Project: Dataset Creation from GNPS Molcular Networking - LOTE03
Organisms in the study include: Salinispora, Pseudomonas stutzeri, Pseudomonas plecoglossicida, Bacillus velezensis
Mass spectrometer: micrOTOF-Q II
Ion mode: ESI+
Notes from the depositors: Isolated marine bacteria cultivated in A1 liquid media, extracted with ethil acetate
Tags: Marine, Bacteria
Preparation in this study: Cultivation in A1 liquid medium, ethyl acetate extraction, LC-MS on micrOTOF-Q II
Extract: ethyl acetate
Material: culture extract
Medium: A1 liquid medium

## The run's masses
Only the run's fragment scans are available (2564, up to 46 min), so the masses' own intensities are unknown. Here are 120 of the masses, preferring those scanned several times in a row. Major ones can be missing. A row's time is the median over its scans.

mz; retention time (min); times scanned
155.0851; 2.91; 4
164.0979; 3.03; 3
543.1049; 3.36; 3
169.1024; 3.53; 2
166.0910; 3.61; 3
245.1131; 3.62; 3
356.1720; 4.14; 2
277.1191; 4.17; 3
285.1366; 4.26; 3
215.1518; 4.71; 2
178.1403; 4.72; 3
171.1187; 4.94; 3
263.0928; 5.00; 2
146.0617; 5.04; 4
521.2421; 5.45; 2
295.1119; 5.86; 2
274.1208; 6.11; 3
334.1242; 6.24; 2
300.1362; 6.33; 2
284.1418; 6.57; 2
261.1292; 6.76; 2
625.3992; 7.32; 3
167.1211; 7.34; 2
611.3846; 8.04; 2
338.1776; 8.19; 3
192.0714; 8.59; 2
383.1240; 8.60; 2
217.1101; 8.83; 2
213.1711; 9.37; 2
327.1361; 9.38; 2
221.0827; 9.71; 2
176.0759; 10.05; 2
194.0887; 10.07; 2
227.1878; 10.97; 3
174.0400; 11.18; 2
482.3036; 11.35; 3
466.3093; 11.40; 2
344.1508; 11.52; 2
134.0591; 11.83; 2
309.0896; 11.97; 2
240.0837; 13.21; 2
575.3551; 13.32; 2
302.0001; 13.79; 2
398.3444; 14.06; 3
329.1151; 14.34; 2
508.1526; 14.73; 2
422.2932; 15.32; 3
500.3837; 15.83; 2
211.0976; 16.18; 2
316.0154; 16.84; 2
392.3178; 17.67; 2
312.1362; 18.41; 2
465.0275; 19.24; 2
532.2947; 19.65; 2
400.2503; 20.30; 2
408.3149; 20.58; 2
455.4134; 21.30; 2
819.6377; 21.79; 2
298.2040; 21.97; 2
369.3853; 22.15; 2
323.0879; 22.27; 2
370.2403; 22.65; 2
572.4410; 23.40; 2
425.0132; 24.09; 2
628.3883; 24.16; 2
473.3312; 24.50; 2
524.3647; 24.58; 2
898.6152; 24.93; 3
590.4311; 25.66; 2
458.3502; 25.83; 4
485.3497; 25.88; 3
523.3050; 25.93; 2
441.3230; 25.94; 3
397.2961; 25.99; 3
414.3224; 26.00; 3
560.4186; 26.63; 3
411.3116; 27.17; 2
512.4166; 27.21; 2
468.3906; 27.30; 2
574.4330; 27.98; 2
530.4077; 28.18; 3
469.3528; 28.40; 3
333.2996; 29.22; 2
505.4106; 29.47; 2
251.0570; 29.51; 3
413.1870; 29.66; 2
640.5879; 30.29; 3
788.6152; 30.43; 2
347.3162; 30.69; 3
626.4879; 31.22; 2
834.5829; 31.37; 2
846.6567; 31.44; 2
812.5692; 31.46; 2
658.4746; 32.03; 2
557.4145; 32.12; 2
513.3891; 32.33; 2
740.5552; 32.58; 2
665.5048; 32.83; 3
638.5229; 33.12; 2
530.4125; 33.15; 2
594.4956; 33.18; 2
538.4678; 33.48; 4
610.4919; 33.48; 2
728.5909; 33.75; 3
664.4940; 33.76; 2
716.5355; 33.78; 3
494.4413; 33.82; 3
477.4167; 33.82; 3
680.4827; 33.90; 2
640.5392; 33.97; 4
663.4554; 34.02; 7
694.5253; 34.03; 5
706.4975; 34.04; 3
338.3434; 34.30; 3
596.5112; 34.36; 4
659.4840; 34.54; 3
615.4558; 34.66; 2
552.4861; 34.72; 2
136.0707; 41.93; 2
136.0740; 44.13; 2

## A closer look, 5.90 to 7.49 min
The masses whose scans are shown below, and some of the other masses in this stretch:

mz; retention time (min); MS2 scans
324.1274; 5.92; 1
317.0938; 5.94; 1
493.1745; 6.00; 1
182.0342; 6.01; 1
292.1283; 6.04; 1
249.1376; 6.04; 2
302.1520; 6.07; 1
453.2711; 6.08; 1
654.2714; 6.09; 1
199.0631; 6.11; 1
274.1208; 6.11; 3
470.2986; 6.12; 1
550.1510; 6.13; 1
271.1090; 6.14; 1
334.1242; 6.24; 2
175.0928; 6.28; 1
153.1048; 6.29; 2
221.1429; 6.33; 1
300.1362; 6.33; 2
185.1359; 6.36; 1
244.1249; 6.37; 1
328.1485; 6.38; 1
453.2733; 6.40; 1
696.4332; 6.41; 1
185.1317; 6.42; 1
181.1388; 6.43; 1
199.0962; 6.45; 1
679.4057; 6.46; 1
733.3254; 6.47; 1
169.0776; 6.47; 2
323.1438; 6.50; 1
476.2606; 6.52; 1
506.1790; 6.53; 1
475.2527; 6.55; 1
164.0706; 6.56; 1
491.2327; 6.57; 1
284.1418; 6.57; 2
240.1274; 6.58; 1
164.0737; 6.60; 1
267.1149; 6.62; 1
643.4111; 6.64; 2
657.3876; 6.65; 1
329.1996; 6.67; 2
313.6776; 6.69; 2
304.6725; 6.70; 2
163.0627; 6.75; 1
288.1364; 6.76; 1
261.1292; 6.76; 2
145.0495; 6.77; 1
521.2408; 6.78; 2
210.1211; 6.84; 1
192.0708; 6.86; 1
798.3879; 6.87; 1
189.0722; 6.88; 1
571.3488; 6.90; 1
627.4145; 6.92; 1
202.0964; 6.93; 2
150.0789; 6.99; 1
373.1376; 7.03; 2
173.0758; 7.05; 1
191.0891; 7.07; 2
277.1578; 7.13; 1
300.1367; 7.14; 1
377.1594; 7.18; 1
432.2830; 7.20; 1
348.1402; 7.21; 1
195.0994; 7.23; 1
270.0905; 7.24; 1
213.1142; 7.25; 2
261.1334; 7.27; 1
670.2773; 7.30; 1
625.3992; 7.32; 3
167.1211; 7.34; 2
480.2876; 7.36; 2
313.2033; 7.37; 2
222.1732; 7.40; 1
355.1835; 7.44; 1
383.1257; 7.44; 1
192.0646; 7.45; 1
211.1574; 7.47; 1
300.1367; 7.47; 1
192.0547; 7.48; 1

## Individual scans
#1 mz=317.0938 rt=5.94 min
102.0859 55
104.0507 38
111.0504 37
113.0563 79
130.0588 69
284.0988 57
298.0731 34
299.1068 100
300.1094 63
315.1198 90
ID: Not annotated.

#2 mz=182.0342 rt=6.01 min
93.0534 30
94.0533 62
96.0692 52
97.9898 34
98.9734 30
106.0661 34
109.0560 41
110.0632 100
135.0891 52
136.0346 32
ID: Not annotated.

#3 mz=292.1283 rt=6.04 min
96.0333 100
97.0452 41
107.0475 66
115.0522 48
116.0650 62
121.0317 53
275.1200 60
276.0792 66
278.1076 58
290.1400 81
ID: Unassigned.

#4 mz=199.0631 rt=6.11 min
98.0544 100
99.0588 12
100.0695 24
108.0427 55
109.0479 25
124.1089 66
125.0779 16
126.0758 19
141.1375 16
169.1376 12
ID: No confident match or formula.

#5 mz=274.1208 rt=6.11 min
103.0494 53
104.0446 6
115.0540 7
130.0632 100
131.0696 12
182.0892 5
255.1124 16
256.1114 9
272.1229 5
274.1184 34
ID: Ion formula probably C14H16N3O3+. This scan alone may not settle the call.
Assigned peaks:
  103.0494 C3H7N2O2+
  115.0540 C9H7+
  131.0696 C6H11O3+
  274.1184 C14H16N3O3+ (precursor)

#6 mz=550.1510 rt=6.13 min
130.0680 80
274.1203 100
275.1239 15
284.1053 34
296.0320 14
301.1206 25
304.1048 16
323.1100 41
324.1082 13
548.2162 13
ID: Formula candidates: C24H28N3O10S+, score 0.09.

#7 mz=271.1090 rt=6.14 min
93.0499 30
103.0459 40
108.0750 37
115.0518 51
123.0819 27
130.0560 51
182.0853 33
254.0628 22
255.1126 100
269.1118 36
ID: Small ions: 123.0819 C8H11O+.

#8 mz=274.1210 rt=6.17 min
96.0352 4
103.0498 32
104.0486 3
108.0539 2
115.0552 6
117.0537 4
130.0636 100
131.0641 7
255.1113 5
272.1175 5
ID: C14H16N3O3+; most likely C14H15N3O3 as [M+H]+. No structure assigned.
Assigned peaks:
  103.0498 C3H7N2O2+
  115.0552 C9H7+

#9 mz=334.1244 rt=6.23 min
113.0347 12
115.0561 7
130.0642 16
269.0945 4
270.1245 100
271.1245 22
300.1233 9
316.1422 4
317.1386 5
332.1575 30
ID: Formula candidates: C16H20N3O3S+, score 0.19.

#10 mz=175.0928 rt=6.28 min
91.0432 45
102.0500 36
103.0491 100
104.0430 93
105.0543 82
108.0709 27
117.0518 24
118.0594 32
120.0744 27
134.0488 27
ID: Small ions: 103.0491 C3H7N2O2+.

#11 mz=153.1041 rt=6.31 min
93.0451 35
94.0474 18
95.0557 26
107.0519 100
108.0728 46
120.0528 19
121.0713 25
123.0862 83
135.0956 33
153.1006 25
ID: Composition C8H13N2O+; not identified further. This scan alone may not settle the call. Much of the strong signal is not assigned to this ion.

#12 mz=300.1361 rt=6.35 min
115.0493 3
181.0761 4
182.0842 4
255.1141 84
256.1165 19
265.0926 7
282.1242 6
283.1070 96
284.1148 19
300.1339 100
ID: C16H18N3O3+; most likely C16H17N3O3 as [M+H]+. No structure assigned.
Assigned peaks:
  255.1141 C15H15N2O2+ (loss of CH3NO)
  282.1242 C16H16N3O2+ (loss of H2O)
  283.1070 C16H15N2O3+ (loss of NH3)
  300.1339 C16H18N3O3+ (precursor)

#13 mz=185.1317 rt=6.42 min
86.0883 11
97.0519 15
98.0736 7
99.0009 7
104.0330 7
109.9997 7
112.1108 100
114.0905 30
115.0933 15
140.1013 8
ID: Not annotated.

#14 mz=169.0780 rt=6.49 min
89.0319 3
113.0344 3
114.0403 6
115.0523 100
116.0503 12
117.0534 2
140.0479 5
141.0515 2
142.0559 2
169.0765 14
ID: Composition C11H9N2+; not identified further. This scan alone may not settle the call. Much of the strong signal is not assigned to this ion.

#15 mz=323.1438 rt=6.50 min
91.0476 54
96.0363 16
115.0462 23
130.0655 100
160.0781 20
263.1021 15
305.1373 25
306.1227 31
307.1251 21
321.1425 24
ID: Small ions: 130.0655 C9H8N+. Possible markers: 130.0655 (indole methylene).

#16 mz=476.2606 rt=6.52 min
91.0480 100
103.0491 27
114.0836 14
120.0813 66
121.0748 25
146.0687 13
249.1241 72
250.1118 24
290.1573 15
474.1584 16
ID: Small ions: 120.0813 C8H10N+, 103.0491 C3H7N2O2+. Possible markers: 120.0813 (phenylalanine immonium).

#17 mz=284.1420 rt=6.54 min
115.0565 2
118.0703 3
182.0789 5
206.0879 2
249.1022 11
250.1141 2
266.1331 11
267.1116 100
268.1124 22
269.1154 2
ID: Reads as metal adduct ion.

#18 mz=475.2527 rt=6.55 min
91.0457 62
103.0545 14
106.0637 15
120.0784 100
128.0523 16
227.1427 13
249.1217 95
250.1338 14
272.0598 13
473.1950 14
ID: Small ions: 103.0545 C8H7+.

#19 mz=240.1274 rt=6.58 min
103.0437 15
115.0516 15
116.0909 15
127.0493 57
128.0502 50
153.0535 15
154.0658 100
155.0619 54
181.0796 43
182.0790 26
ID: No annotation.

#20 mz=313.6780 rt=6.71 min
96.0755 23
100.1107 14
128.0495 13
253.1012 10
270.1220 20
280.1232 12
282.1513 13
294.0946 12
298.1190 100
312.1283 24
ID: Small ions: 100.1107 C6H14N+.

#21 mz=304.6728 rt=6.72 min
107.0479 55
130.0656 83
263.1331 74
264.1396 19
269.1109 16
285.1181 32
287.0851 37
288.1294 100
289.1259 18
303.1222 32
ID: Unknown.

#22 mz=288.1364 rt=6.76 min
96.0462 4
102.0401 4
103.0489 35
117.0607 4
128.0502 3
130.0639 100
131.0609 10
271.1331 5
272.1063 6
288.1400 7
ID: Small ions: 103.0489 C3H7N2O2+. Formula candidates: C15H18N3O3+, score 0.41.

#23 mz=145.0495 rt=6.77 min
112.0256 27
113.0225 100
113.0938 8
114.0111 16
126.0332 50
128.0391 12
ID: Ion formula probably C6H9O4+. Much of the strong signal is not assigned to this ion.

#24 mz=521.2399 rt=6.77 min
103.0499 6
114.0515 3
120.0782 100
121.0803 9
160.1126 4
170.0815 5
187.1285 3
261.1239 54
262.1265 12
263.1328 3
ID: Composition C28H33N4O6+; not identified further.
Assigned peaks:
  103.0499 C3H7N2O2+
  160.1126 C11H14N+
  170.0815 C8H12NO3+
  261.1239 C14H17N2O3+

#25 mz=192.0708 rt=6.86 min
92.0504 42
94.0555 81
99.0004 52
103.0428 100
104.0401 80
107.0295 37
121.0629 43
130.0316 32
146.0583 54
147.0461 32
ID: Unassigned.

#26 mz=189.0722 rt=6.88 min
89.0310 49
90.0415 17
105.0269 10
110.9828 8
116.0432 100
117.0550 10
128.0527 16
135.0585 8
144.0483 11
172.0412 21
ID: No confident match or formula.

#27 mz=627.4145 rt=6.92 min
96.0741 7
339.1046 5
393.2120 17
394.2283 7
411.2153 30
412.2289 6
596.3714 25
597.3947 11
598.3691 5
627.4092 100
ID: Neutral losses: CH5N to 596.3714.

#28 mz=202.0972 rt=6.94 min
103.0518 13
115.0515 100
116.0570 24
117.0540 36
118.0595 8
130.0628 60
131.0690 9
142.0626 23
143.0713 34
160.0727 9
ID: Ion formula probably C11H12N3O+. The call may need more than this one scan. Much of the strong signal is not assigned to this ion.

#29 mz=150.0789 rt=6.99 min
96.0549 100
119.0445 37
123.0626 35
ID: C6H8N5+; most likely C6H7N5 as [M+H]+. No structure assigned.
Assigned peaks:
  96.0549 C4H6N3+ (loss of C2H2N2)
Structure candidates for C6H7N5 [M+H]+, most likely first:
  0.36 3-methyladenine, Cn1cnc(=N)c2nc[nH]c21
  0.08 4-methylpurin-2-amine, CC12N=CN=C1C=NC(N)=N2
  0.56 something else

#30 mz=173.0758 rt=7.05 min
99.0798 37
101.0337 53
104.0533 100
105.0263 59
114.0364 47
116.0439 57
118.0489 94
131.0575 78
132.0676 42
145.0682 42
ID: Unassigned.

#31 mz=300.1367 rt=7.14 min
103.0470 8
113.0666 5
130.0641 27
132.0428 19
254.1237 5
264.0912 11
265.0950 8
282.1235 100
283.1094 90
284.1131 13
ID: Neutral losses: NH3 to 283.1094, H2O to 282.1235. Formula candidates: C16H18N3O3+, score 0.86. Top candidate: [M+H]+ of C16H17N3O3. If C16H18N3O3+: peaks explained: 283.1094 C16H15N2O3+, 282.1235 C16H16N3O2+, 265.0950 C16H13N2O2+, 130.0641 C9H8N+.

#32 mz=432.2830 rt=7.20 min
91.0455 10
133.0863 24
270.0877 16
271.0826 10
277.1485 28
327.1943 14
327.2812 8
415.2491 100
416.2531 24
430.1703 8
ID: Ion formula probably C18H42NO10+. The call may need more than this one scan. Much of the strong signal is not assigned to this ion.

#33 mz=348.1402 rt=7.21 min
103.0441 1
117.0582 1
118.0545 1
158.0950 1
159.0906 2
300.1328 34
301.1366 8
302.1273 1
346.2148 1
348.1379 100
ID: Formula candidates: C17H22N3O3S+, score 0.24.

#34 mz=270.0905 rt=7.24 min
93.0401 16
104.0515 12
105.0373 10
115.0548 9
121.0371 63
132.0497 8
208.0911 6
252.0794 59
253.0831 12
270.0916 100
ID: Neutral losses: H2O to 252.0794. Small ions: 115.0548 C9H7+.

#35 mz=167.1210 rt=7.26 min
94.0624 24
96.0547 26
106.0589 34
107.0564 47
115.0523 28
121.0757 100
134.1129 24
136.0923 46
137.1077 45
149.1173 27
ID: Unknown.

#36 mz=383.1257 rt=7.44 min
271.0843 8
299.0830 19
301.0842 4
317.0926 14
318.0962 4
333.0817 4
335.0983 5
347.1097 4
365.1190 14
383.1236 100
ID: Formula candidates: C17H23N2O6S+, score 0.09.

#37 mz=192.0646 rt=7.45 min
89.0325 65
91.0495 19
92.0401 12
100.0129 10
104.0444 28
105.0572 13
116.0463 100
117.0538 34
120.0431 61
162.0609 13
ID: Unknown.

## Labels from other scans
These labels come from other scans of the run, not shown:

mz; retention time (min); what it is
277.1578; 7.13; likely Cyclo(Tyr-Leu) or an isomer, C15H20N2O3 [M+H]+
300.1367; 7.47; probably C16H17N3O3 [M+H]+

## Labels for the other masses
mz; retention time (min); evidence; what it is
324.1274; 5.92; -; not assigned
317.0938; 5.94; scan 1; not assigned
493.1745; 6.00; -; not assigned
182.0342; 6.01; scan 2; not assigned
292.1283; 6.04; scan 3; not assigned
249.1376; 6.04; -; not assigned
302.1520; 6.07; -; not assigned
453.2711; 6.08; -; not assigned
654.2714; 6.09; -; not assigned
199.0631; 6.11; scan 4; not assigned
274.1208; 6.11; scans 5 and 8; probably C14H15N3O3 [M+H]+
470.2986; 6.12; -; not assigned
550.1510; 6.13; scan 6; not assigned
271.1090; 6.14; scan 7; not assigned
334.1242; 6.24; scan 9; not assigned
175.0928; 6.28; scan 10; not assigned
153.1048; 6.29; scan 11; probably C8H13N2O+ (the spectrum may be mixed)
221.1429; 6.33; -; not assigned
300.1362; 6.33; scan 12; probably C16H17N3O3 [M+H]+
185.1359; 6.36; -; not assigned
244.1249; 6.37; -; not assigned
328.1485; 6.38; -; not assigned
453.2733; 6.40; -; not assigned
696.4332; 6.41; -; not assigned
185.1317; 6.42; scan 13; not assigned
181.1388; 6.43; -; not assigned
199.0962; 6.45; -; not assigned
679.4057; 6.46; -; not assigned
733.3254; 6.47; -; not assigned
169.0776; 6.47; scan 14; probably C11H9N2+ (the spectrum may be mixed)
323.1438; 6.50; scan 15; not assigned
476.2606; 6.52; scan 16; not assigned
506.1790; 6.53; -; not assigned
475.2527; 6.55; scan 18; not assigned
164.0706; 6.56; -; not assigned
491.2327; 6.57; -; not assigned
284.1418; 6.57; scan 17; probably a metal adduct ion
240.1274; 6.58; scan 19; not assigned
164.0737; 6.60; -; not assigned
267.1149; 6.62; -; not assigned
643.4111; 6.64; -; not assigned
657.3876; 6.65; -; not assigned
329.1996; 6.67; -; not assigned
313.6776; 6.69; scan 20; not assigned
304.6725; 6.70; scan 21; not assigned
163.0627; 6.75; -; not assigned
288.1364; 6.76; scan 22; not assigned
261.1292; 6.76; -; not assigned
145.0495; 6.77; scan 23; tentatively C6H9O4+ (the spectrum may be mixed)
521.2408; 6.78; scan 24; C28H33N4O6+
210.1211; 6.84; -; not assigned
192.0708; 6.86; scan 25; not assigned
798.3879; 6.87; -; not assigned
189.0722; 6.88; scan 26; not assigned
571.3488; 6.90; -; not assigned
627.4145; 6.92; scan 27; not assigned
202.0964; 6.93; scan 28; tentatively C11H12N3O+ (the spectrum may be mixed)
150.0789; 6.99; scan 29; probably C6H7N5 [M+H]+
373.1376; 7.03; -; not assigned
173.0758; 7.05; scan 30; not assigned
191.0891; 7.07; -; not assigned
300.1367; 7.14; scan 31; not assigned
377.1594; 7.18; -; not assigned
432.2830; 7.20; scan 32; tentatively C18H42NO10+ (the spectrum may be mixed)
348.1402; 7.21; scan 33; not assigned
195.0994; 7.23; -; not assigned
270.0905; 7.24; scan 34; not assigned
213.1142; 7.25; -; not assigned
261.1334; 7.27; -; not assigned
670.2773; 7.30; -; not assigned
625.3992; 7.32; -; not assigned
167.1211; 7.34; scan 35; not assigned
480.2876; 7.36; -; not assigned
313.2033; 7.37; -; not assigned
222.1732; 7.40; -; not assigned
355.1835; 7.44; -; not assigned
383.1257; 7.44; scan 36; not assigned
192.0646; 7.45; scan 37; not assigned
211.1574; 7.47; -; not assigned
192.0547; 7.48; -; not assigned